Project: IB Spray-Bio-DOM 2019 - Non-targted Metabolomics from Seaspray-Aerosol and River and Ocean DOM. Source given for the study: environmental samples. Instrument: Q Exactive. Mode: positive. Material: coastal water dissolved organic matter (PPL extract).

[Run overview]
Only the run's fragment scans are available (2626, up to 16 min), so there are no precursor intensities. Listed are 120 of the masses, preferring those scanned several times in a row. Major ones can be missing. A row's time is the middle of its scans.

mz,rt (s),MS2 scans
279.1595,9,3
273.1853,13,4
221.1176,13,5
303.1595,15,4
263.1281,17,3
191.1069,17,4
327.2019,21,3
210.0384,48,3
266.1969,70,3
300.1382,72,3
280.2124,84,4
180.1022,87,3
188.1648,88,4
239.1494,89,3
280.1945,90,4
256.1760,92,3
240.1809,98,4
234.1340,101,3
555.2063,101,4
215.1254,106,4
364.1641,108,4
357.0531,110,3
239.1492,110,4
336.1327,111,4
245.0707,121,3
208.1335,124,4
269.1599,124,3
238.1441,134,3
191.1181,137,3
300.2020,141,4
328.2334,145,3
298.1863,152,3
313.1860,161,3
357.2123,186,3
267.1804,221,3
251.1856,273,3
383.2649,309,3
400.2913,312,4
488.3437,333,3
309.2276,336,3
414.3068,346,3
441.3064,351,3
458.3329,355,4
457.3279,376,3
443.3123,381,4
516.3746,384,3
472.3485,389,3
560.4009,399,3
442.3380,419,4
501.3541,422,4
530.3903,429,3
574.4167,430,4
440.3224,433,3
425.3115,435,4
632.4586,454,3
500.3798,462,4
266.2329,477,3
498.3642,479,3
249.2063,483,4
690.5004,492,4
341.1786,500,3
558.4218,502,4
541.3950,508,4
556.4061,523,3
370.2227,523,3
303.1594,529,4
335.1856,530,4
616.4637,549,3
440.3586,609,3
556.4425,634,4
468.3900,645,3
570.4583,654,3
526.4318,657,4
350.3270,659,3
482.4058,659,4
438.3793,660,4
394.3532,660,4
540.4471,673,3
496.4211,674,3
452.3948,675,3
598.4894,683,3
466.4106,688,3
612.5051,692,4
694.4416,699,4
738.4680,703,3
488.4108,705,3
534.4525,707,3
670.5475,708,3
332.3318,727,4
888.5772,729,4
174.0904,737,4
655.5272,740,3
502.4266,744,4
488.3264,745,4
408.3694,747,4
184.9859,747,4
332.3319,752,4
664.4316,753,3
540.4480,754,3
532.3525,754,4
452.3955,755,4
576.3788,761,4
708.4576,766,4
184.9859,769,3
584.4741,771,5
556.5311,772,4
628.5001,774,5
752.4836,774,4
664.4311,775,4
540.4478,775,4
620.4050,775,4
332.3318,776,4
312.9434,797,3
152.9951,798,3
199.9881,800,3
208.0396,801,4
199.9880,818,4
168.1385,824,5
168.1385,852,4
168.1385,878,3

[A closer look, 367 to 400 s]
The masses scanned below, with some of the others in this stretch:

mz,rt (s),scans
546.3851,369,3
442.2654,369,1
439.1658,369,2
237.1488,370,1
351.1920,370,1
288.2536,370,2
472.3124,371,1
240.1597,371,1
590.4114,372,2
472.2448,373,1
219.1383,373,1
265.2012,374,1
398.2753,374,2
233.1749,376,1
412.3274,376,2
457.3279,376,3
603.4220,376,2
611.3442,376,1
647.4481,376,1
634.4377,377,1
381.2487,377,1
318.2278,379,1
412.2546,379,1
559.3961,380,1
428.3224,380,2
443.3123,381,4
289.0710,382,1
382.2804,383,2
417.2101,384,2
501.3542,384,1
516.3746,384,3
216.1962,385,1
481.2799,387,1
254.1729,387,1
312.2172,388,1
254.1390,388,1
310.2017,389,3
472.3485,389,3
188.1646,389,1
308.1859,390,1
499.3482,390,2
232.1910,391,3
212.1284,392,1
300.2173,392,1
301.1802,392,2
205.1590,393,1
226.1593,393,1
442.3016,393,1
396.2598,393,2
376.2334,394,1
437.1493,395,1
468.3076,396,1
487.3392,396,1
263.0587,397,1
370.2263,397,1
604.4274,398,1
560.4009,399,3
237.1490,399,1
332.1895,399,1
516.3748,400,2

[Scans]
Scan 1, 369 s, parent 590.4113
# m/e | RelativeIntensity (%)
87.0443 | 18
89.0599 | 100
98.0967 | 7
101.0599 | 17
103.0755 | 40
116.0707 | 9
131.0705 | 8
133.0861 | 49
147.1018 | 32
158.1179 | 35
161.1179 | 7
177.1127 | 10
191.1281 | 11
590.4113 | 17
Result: The ion is C27H60NO12+. Likely class: Organooxygen compounds.
Annotated peaks: 87.0443: C4H7O2+ | 89.0599: C4H9O2+ | 101.0599: C5H9O2+ | 103.0755: C5H11O2+ | 131.0705: C6H11O3+ | 133.0861: C6H13O3+ | 147.1018: C7H15O3+ | 158.1179: C8H16NO2+ | 161.1179: C8H17O3+ | 177.1127: C8H17O4+ | 191.1281: C9H19O4+ | 590.4113: C27H60NO12+ precursor

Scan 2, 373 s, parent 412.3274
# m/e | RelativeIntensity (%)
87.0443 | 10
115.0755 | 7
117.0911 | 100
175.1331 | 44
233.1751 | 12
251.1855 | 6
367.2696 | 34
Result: Ion formula probably C20H46NO7+.
Annotated peaks: 87.0443: C4H7O2+ | 115.0755: C6H11O2+ | 117.0911: C6H13O2+ | 175.1331: C9H19O3+ | 251.1855: C12H27O5+ | 367.2696: C18H39O7+ (C2H7N lost)
Chance of each structure for C20H42O7 [M+NH4]+: CCOCC(C)OCC(C)OCC(C)OCC(C)OCC(C)OCC(C)O, p=0.32 | CCOC(C)COC(C)COC(C)COC(C)COC(C)COC(C)CO, p=0.15 | none of these, p=0.53

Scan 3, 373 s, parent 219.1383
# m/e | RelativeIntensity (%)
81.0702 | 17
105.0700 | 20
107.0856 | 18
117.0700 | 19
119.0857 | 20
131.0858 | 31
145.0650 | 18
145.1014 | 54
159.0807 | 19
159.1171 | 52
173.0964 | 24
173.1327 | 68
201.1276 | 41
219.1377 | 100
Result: The ion is C14H19O2+.
Annotated peaks: 81.0702: C6H9+ | 105.0700: C8H9+ | 107.0856: C8H11+ | 117.0700: C9H9+ | 119.0857: C9H11+ | 131.0858: C10H11+ (C4H8O2 lost) | 145.0650: C10H9O+ (C4H10O lost) | 145.1014: C11H13+ (C3H6O2 lost) | 159.0807: C11H11O+ (C3H8O lost) | 159.1171: C12H15+ (C2H4O2 lost) | 173.0964: C12H13O+ (C2H6O lost) | 173.1327: C13H17+ (CH2O2 lost) | 201.1276: C14H17O+ (H2O lost) | 219.1377: C14H19O2+ precursor

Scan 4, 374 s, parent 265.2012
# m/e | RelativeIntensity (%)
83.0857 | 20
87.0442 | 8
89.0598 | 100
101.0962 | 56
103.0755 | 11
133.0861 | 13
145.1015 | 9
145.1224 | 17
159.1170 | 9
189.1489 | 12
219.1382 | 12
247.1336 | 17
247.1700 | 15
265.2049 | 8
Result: Likely formula C13H28O5 ([M+H]+, ion C13H29O5+). Likely class: Organooxygen compounds.
Annotated peaks: 83.0857: C6H11+ | 87.0442: C4H7O2+ | 89.0598: C4H9O2+ | 101.0962: C6H13O+ | 103.0755: C5H11O2+ | 133.0861: C6H13O3+ | 145.1015: C11H13+ | 145.1224: C8H17O2+ | 189.1489: C10H21O3+ (C3H8O2 lost)

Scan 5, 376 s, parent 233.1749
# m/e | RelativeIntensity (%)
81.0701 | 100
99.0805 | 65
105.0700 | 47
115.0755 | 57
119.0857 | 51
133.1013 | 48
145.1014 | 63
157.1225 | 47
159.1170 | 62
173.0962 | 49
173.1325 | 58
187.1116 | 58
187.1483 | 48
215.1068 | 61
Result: Ion formula probably C12H25O4+.
Annotated peaks: 81.0701: C6H9+ | 99.0805: C6H11O+ | 105.0700: C8H9+ | 115.0755: C6H11O2+ | 119.0857: C9H11+ | 133.1013: C10H13+ | 145.1014: C11H13+ | 157.1225: C9H17O2+ (C3H8O2 lost)

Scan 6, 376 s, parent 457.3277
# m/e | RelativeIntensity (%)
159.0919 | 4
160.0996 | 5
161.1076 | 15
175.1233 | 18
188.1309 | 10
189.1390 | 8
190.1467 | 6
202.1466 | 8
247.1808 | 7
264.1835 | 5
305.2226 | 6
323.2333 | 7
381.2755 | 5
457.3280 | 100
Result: Ion formula probably C24H45N2O6+.
Annotated peaks: 159.0919: C10H11N2+ | 160.0996: C10H12N2+• | 161.1076: C10H13N2+ | 175.1233: C11H15N2+ | 188.1309: C12H16N2+• | 189.1390: C12H17N2+ | 190.1467: C12H18N2+• | 202.1466: C13H18N2+• | 247.1808: C15H23N2O+ | 264.1835: C15H24N2O2+• | 323.2333: C18H31N2O3+ | 381.2755: C21H37N2O4+ (C3H8O2 lost) | 457.3280: C24H45N2O6+ precursor

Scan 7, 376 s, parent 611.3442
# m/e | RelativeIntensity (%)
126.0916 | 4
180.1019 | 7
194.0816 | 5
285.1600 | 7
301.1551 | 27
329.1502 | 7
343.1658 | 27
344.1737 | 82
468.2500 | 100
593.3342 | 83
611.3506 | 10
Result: Likely formula C33H46N4O7 ([M+H]+, ion C33H47N4O7+). Likely class: Tetrapyrroles and derivatives.
Annotated peaks: 126.0916: C7H12NO+ | 180.1019: C10H14NO2+ | 194.0816: C10H12NO3+ | 285.1600: C17H21N2O2+ | 301.1551: C17H21N2O3+ | 329.1502: C18H21N2O4+ | 343.1658: C19H23N2O4+ | 344.1737: C19H24N2O4+• | 468.2500: C26H34N3O5+ | 593.3342: C33H45N4O6+ (H2O lost) | 611.3506: C33H47N4O7+ precursor

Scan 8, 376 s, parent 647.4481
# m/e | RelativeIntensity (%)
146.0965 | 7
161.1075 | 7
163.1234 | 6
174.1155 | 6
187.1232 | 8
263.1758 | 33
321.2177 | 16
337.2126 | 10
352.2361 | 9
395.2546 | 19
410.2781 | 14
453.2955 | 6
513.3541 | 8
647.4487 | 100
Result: Low-mass fragments fit 163.1234 C10H15N2+, 161.1075 C10H13N2+, 146.0965 C10H12N+.

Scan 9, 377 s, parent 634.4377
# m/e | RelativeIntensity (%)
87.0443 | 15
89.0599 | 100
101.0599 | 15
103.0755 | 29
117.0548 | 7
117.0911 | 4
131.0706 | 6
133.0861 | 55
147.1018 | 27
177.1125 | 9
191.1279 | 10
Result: Likely formula C29H60O13 ([M+NH4]+, ion C29H64NO13+). Likely class: Organooxygen compounds.
Annotated peaks: 87.0443: C4H7O2+ | 89.0599: C4H9O2+ | 101.0599: C5H9O2+ | 103.0755: C5H11O2+ | 117.0548: C5H9O3+ | 117.0911: C6H13O2+ | 131.0706: C6H11O3+ | 133.0861: C6H13O3+ | 147.1018: C7H15O3+ | 177.1125: C8H17O4+ | 191.1279: C9H19O4+

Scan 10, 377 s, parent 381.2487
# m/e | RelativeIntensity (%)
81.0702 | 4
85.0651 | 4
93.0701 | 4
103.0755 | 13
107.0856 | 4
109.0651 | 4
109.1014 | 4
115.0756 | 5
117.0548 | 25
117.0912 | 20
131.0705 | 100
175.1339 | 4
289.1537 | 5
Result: Ion formula probably C18H37O8+.
Annotated peaks: 81.0702: C6H9+ | 85.0651: C5H9O+ | 93.0701: C7H9+ | 103.0755: C5H11O2+ | 107.0856: C8H11+ | 109.0651: C7H9O+ | 109.1014: C8H13+ | 115.0756: C6H11O2+ | 117.0548: C5H9O3+ | 117.0912: C6H13O2+ | 131.0705: C6H11O3+ | 175.1339: C9H19O3+

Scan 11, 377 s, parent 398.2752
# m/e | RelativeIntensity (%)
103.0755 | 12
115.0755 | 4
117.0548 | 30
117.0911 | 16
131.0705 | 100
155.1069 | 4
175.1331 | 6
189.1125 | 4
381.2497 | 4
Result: Likely formula C18H36O8 ([M+NH4]+, ion C18H40NO8+).
Annotated peaks: 103.0755: C5H11O2+ | 115.0755: C6H11O2+ | 117.0548: C5H9O3+ | 117.0911: C6H13O2+ | 131.0705: C6H11O3+ | 155.1069: C9H15O2+ | 175.1331: C9H19O3+ | 189.1125: C9H17O4+ | 381.2497: C18H37O8+ (NH3 lost)

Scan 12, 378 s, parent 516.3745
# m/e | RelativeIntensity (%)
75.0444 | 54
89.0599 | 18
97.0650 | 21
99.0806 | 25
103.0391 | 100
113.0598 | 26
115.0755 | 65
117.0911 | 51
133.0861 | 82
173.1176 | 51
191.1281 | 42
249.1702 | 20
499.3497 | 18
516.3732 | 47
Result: Likely formula C24H50O10 ([M+NH4]+, ion C24H54NO10+).
Annotated peaks: 75.0444: C3H7O2+ | 89.0599: C4H9O2+ | 97.0650: C6H9O+ | 99.0806: C6H11O+ | 103.0391: C4H7O3+ | 113.0598: C6H9O2+ | 115.0755: C6H11O2+ | 117.0911: C6H13O2+ | 133.0861: C6H13O3+ | 173.1176: C9H17O3+ | 191.1281: C9H19O4+ | 249.1702: C12H25O5+ | 499.3497: C24H51O10+ (NH3 lost) | 516.3732: C24H54NO10+ precursor

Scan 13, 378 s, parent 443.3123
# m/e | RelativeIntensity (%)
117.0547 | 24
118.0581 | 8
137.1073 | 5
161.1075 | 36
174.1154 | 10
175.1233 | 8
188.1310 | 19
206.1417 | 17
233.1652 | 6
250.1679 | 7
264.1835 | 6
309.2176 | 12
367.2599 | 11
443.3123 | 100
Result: C23H43N2O6+ fits the precursor's mass; [M+H]+ of C23H42N2O6. Structure not assigned.
Annotated peaks: 117.0547: C5H9O3+ | 137.1073: C8H13N2+ | 161.1075: C10H13N2+ | 174.1154: C11H14N2+• | 175.1233: C11H15N2+ | 188.1310: C12H16N2+• | 206.1417: C12H18N2O+• | 233.1652: C14H21N2O+ | 250.1679: C14H22N2O2+• | 264.1835: C15H24N2O2+• | 309.2176: C17H29N2O3+ | 367.2599: C20H35N2O4+ (C3H8O2 lost) | 443.3123: C23H43N2O6+ precursor

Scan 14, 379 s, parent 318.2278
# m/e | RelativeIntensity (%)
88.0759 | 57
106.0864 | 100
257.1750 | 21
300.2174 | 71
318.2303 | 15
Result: Level 3: related to the [M+H]+ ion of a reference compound, O=C(CCCCCCCCCO)N(CCO)CCO, with +C2H2O (+42.0106 Da). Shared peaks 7, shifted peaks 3. Formula C16H31NO5, [M+H]+. Treat the relationship as a lead only.
Annotated peaks: 88.0759: C4H10NO+ | 106.0864: C4H12NO2+ | 257.1750: C14H25O4+ (C2H7NO lost) | 300.2174: C16H30NO4+ (H2O lost) | 318.2303: C16H32NO5+ precursor

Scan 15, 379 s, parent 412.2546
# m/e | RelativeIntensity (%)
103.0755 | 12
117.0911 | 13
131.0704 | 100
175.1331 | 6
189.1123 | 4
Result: Likely formula C18H34O9 ([M+NH4]+, ion C18H38NO9+).
Annotated peaks: 103.0755: C5H11O2+ | 117.0911: C6H13O2+ | 131.0704: C6H11O3+ | 175.1331: C9H19O3+ | 189.1123: C9H17O4+

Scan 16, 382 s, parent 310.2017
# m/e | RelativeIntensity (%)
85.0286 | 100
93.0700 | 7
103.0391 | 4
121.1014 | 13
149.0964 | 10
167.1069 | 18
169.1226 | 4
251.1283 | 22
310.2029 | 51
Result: acylcarnitine; CAR 10:3; C17H27NO4; [M+H]+. The chain is known only by its carbons and double bonds.
Annotated peaks: 85.0286: C4H5O2+ | 93.0700: C7H9+ | 103.0391: C4H7O3+ | 121.1014: C9H13+ | 149.0964: C10H13O+ | 167.1069: C10H15O2+ | 169.1226: C10H17O2+ | 251.1283: C14H19O4+ (C3H9N lost) | 310.2029: C17H28NO4+ precursor

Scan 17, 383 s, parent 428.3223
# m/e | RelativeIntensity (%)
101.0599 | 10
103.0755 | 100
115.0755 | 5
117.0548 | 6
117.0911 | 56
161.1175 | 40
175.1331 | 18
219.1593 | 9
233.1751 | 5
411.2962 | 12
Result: Likely formula C20H42O8 ([M+NH4]+, ion C20H46NO8+). Likely class: Glycerolipids.
Annotated peaks: 101.0599: C5H9O2+ | 103.0755: C5H11O2+ | 115.0755: C6H11O2+ | 117.0548: C5H9O3+ | 117.0911: C6H13O2+ | 161.1175: C8H17O3+ | 175.1331: C9H19O3+ | 219.1593: C11H23O4+ | 233.1751: C12H25O4+ | 411.2962: C20H43O8+ (NH3 lost)

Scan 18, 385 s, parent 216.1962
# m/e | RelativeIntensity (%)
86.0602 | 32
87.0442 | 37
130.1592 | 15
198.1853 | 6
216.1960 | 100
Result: The ion is C12H26NO2+. Likely class: Carboxylic acids and derivatives.
Annotated peaks: 86.0602: C4H8NO+ | 87.0442: C4H7O2+ | 130.1592: C8H20N+ (C4H6O2 lost) | 198.1853: C12H24NO+ (H2O lost) | 216.1960: C12H26NO2+ precursor

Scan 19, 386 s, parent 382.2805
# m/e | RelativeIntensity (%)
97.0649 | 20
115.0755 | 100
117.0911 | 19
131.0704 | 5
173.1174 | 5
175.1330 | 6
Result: Likely formula C18H36O7 ([M+NH4]+, ion C18H40NO7+). Likely class: Organooxygen compounds.
Annotated peaks: 97.0649: C6H9O+ | 115.0755: C6H11O2+ | 117.0911: C6H13O2+ | 131.0704: C6H11O3+ | 173.1174: C9H17O3+ | 175.1330: C9H19O3+
Chance of each structure for C18H36O7 [M+NH4]+: CC(O)COC(C)COC(C)COC(C)COC(C)COCC1CO1 (in silico), p=0.07 | CC(O)COC(C)COCC(C)OCC(C)OCC1COC(C)(C)O1, p=0.04 | CC(=O)COCC(C)OCC(C)OCC(C)OCC(C)OCC(C)O (in silico), p=0.03 | none of these, p=0.86

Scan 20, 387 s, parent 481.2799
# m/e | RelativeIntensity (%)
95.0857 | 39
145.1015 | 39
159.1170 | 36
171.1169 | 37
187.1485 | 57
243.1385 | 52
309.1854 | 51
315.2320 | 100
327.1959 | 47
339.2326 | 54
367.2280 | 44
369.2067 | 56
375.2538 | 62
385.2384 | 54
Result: Ion formula probably C26H41O8+.
Annotated peaks: 95.0857: C7H11+ | 145.1015: C11H13+ | 159.1170: C12H15+ | 171.1169: C13H15+ | 187.1485: C14H19+ | 243.1385: C16H19O2+ | 315.2320: C21H31O2+ | 339.2326: C23H31O2+ | 367.2280: C24H31O3+ | 369.2067: C23H29O4+ | 375.2538: C23H35O4+ | 385.2384: C24H33O4+

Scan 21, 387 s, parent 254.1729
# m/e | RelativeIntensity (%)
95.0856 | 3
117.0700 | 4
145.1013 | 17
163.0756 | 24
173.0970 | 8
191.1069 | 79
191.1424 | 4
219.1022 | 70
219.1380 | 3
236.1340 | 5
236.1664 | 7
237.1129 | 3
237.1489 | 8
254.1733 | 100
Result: The ion is C12H25NNaO3+. Another ion of the same compound would help confirm this. Much of the strong signal is not assigned to this ion.

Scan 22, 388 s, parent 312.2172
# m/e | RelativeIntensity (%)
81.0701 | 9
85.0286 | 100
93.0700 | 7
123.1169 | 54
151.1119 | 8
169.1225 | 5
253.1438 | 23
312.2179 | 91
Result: [M+H]+ of CAR 10:2, C17H29NO4 (rule-based lipid annotation).
Annotated peaks: 81.0701: C6H9+ | 85.0286: C4H5O2+ | 93.0700: C7H9+ | 123.1169: C9H15+ | 151.1119: C10H15O+ | 169.1225: C10H17O2+ | 253.1438: C14H21O4+ (C3H9N lost) | 312.2179: C17H30NO4+ precursor

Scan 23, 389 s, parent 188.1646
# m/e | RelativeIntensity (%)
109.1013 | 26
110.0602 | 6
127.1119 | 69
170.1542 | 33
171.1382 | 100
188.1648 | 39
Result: The ion is C10H22NO2+.
Annotated peaks: 109.1013: C8H13+ | 127.1119: C8H15O+ (C2H7NO lost) | 170.1542: C10H20NO+ (H2O lost) | 171.1382: C10H19O2+ (NH3 lost) | 188.1648: C10H22NO2+ precursor

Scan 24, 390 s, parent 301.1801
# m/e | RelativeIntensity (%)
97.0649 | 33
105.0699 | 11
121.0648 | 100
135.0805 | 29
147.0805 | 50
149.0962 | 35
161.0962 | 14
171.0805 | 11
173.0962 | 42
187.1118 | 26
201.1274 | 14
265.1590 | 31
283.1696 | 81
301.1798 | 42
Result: Likely formula C19H24O3 ([M+H]+, ion C19H25O3+). Likely class: Steroids and steroid derivatives.
Annotated peaks: 97.0649: C6H9O+ | 105.0699: C8H9+ | 121.0648: C8H9O+ | 135.0805: C9H11O+ | 147.0805: C10H11O+ | 149.0962: C10H13O+ | 161.0962: C11H13O+ | 171.0805: C12H11O+ | 173.0962: C12H13O+ | 187.1118: C13H15O+ | 201.1274: C14H17O+ | 265.1590: C19H21O+ (2 H2O lost) | 283.1696: C19H23O2+ (H2O lost) | 301.1798: C19H25O3+ precursor
Chance of each structure for C19H24O3 [M+H]+: CC12C=CC(=O)C=C1CCC1C2C(O)CC2(C)C(=O)CCC12, p=0.15 | CC12C=CC(=O)CC1=CC(O)C1C2CCC2(C)C(=O)CCC12, p=0.04 | CC12C=CC(=O)C=C1CCC1C2CC(O)C2(C)C(=O)CCC12, p=0.03 | 14-Hydroxyandrosta-1,4-diene-3,17-dione, CC12C=CC(=O)C=C1CCC1C2CCC2(C)C(=O)CCC12O, p=0.03 | none of these, p=0.75

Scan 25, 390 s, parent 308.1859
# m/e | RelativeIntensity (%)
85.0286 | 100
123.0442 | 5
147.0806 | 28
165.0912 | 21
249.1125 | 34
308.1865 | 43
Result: The ion is C17H26NO4+.
Annotated peaks: 85.0286: C4H5O2+ | 123.0442: C7H7O2+ | 147.0806: C10H11O+ | 165.0912: C10H13O2+ | 249.1125: C14H17O4+ (C3H9N lost) | 308.1865: C17H26NO4+ precursor

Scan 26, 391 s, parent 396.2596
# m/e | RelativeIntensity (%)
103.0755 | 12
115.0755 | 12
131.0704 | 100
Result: Ion formula probably C18H38NO8+.
Annotated peaks: 103.0755: C5H11O2+ | 115.0755: C6H11O2+ | 131.0704: C6H11O3+

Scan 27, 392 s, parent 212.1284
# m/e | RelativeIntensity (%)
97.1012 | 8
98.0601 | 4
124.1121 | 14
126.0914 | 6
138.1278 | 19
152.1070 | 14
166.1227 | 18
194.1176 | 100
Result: Likely formula C11H17NO3 ([M+H]+, ion C11H18NO3+).
Annotated peaks: 97.1012: C7H13+ | 98.0601: C5H8NO+ | 124.1121: C8H14N+ (C3H4O3 lost) | 126.0914: C7H12NO+ (C4H6O2 lost) | 138.1278: C9H16N+ (C2H2O3 lost) | 152.1070: C9H14NO+ (C2H4O2 lost) | 166.1227: C10H16NO+ (CH2O2 lost) | 194.1176: C11H16NO2+ (H2O lost)

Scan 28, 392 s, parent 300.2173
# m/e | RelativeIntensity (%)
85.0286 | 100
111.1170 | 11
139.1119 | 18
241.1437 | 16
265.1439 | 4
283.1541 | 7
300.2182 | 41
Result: [M+H]+ of CAR 9:1, C16H29NO4 (rule-based lipid annotation). The chain is known only by its carbons and double bonds.
Annotated peaks: 85.0286: C4H5O2+ | 111.1170: C8H15+ | 139.1119: C9H15O+ | 241.1437: C13H21O4+ (C3H9N lost) | 300.2182: C16H30NO4+ precursor

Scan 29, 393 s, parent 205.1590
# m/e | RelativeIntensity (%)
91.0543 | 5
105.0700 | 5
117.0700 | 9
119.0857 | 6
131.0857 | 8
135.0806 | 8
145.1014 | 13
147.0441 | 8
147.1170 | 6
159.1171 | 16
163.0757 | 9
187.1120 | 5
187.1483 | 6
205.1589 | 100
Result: The ion is C14H21O+.
Annotated peaks: 91.0543: C7H7+ | 105.0700: C8H9+ | 117.0700: C9H9+ (C5H12O lost) | 119.0857: C9H11+ (C5H10O lost) | 131.0857: C10H11+ (C4H10O lost) | 135.0806: C9H11O+ (C5H10 lost) | 145.1014: C11H13+ (C3H8O lost) | 147.1170: C11H15+ (C3H6O lost) | 159.1171: C12H15+ (C2H6O lost) | 187.1483: C14H19+ (H2O lost) | 205.1589: C14H21O+ precursor

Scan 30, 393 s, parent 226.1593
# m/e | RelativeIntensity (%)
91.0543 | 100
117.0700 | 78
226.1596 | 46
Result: The ion is C16H20N+.
Annotated peaks: 91.0543: C7H7+ | 117.0700: C9H9+ | 226.1596: C16H20N+ precursor

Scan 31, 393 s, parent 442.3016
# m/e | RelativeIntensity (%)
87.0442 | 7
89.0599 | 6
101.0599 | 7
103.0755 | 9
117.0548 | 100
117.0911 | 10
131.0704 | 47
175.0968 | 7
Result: Likely formula C20H40O9 ([M+NH4]+, ion C20H44NO9+).
Annotated peaks: 87.0442: C4H7O2+ | 89.0599: C4H9O2+ | 101.0599: C5H9O2+ | 103.0755: C5H11O2+ | 117.0548: C5H9O3+ | 117.0911: C6H13O2+ | 131.0704: C6H11O3+ | 175.0968: C8H15O4+

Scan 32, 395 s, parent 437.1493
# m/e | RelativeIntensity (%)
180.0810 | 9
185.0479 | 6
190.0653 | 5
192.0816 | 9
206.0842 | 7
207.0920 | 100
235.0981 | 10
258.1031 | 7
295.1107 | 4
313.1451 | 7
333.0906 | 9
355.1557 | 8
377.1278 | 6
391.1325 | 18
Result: [M+H]+ of C22H21ClN6O2. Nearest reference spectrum Losartan carboxylic acid, CCCCc1nc(Cl)c(C(=O)O)n1Cc1ccc(-c2ccccc2-c2nn[nH]n2)cc1; the fit is partial, so an isomer is as likely. Belongs to Benzenoids > Benzene and substituted derivatives.
Annotated peaks: 180.0810: C13H10N+ | 185.0479: C8H10ClN2O+ | 190.0653: C14H8N+ | 192.0816: C14H10N+ | 207.0920: C14H11N2+ | 235.0981: C14H11N4+ | 258.1031: C17H12N3+ | 313.1451: C20H17N4+ | 333.0906: C19H14ClN4+ | 355.1557: C22H19N4O+ (H3ClN2O lost) | 377.1278: C20H18ClN6+ (C2H4O2 lost)

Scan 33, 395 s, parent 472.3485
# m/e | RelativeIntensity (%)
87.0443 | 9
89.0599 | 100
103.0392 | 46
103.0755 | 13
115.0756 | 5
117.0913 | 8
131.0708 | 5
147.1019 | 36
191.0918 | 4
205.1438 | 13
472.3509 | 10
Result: Likely formula C22H46O9 ([M+NH4]+, ion C22H50NO9+). Likely class: Organooxygen compounds.
Annotated peaks: 87.0443: C4H7O2+ | 89.0599: C4H9O2+ | 103.0392: C4H7O3+ | 103.0755: C5H11O2+ | 115.0756: C6H11O2+ | 117.0913: C6H13O2+ | 131.0708: C6H11O3+ | 147.1019: C7H15O3+ | 191.0918: C8H15O5+ | 205.1438: C10H21O4+ | 472.3509: C22H50NO9+ precursor

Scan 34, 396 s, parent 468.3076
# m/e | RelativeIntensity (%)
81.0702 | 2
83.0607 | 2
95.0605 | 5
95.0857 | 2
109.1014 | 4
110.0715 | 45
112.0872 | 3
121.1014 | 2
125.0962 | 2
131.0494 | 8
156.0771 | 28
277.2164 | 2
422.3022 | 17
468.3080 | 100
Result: Likely formula C24H41N3O6 ([M+H]+, ion C24H42N3O6+). Likely class: Carboxylic acids and derivatives.
Annotated peaks: 81.0702: C6H9+ | 83.0607: C4H7N2+ | 95.0605: C5H7N2+ | 95.0857: C7H11+ | 109.1014: C8H13+ | 110.0715: C5H8N3+ | 112.0872: C5H10N3+ | 121.1014: C9H13+ | 125.0962: C8H13O+ | 131.0494: C9H7O+ | 156.0771: C6H10N3O2+ | 277.2164: C18H29O2+ | 422.3022: C23H40N3O4+ (CH2O2 lost) | 468.3080: C24H42N3O6+ precursor

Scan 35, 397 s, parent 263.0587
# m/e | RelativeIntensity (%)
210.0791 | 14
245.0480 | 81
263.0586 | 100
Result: [M+H]+ of C13H11ClN2O2: Clonixin, Cc1c(Cl)cccc1Nc1ncccc1C(=O)O, or an isomer much like it.
Annotated peaks: 210.0791: C13H10N2O+• | 245.0480: C13H10ClN2O+ (H2O lost) | 263.0586: C13H12ClN2O2+ precursor
Chance of each structure for C13H11ClN2O2 [M+H]+: Clonixin, Cc1c(Cl)cccc1Nc1ncccc1C(=O)O, p=0.49 | none of these, p=0.51

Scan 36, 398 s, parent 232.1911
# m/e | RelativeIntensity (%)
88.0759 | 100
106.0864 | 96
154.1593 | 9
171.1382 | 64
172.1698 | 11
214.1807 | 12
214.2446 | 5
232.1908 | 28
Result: Level 3: related to the [M+H]+ ion of Lauryl diethanolamide, CCCCCCCCCCCC(=O)N(CCO)CCO, with -C4H8 (-56.0626 Da). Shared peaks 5, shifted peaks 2. Formula C12H25NO3, [M+H]+. The formula is firmer than the structure.
Annotated peaks: 88.0759: C4H10NO+ | 106.0864: C4H12NO2+ | 171.1382: C10H19O2+ (C2H7NO lost) | 214.1807: C12H24NO2+ (H2O lost) | 232.1908: C12H26NO3+ precursor

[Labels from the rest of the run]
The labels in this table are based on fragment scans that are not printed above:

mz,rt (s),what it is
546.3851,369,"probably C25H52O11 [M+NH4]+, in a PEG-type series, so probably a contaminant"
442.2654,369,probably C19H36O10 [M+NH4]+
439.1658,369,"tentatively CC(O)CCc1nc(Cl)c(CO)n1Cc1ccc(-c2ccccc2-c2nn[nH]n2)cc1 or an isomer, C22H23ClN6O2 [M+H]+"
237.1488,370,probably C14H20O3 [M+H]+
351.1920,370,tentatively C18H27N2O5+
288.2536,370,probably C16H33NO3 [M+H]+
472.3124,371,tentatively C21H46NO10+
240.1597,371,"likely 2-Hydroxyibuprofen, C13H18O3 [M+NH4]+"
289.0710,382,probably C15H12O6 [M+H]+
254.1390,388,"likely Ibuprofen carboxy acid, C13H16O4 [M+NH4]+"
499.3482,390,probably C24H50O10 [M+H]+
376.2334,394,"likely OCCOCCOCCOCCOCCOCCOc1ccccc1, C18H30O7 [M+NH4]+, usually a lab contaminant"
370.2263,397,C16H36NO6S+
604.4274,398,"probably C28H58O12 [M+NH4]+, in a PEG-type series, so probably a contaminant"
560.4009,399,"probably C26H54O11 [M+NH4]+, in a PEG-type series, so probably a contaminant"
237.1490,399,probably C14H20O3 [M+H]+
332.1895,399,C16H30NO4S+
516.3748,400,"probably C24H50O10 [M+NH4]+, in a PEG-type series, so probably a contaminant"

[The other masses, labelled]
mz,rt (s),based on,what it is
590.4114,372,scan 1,"C27H60NO12+, in a PEG-type series, so probably a contaminant"
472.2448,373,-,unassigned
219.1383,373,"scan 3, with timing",probably [M+H-H2O]+ of the molecule that gives 237.1488 (C14H20O3)
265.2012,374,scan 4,probably C13H28O5 [M+H]+
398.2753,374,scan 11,probably C18H36O8 [M+NH4]+
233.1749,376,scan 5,tentatively C12H25O4+
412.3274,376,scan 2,tentatively C20H46NO7+
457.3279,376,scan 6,tentatively C24H45N2O6+
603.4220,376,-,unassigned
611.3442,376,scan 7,probably C33H46N4O7 [M+H]+
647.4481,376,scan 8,unassigned
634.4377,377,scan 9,"probably C29H60O13 [M+NH4]+, in a PEG-type series, so probably a contaminant"
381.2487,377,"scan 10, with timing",probably [M+H]+ of the molecule that gives 398.2753 (C18H36O8)
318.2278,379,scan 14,probably C16H31NO5 [M+H]+
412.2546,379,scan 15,probably C18H34O9 [M+NH4]+
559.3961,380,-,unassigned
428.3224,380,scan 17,"probably C20H42O8 [M+NH4]+, in a PEG-type series, so probably a contaminant"
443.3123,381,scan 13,probably C23H42N2O6 [M+H]+
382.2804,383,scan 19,probably C18H36O7 [M+NH4]+
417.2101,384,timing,probably [M+Na]+ of the molecule that gives 412.2546 (C18H34O9)
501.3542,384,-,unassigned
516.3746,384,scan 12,"probably C24H50O10 [M+NH4]+, in a PEG-type series, so probably a contaminant"
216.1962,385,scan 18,C12H26NO2+
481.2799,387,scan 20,tentatively C26H41O8+
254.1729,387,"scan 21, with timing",probably [M+Na]+ of the molecule that gives 232.1910 (C12H25NO3)
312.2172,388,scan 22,"CAR 10:2, C17H29NO4 [M+H]+"
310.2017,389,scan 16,"CAR 10:3, C17H27NO4 [M+H]+"
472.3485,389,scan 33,"probably C22H46O9 [M+NH4]+, in a PEG-type series, so probably a contaminant"
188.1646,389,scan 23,C10H22NO2+
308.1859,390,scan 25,C17H26NO4+
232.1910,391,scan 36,probably C12H25NO3 [M+H]+
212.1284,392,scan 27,probably C11H17NO3 [M+H]+
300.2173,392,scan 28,"CAR 9:1, C16H29NO4 [M+H]+"
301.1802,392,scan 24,probably C19H24O3 [M+H]+
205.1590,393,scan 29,C14H21O+
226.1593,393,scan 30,C16H20N+
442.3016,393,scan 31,probably C20H40O9 [M+NH4]+
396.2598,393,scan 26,tentatively C18H38NO8+
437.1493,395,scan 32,"tentatively Losartan carboxylic acid or an isomer, C22H21ClN6O2 [M+H]+"
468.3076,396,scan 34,probably C24H41N3O6 [M+H]+
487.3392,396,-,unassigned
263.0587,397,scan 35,"Clonixin or an isomer, C13H11ClN2O2 [M+H]+"

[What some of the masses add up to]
- At 370 s, 2 masses probably come from one molecule, C14H20O3: 237.1488 [M+H]+ and 219.1383 [M+H-H2O]+.
- At 374 s, 2 masses probably come from one molecule, C18H36O8: 398.2753 [M+NH4]+ and 381.2487 [M+H]+.
- At 379 s, 2 masses probably come from one molecule, C18H34O9: 412.2546 [M+NH4]+ and 417.2101 [M+Na]+.
- At 391 s, 2 masses probably come from one molecule, C12H25NO3: 232.1910 [M+H]+ and 254.1729 [M+Na]+.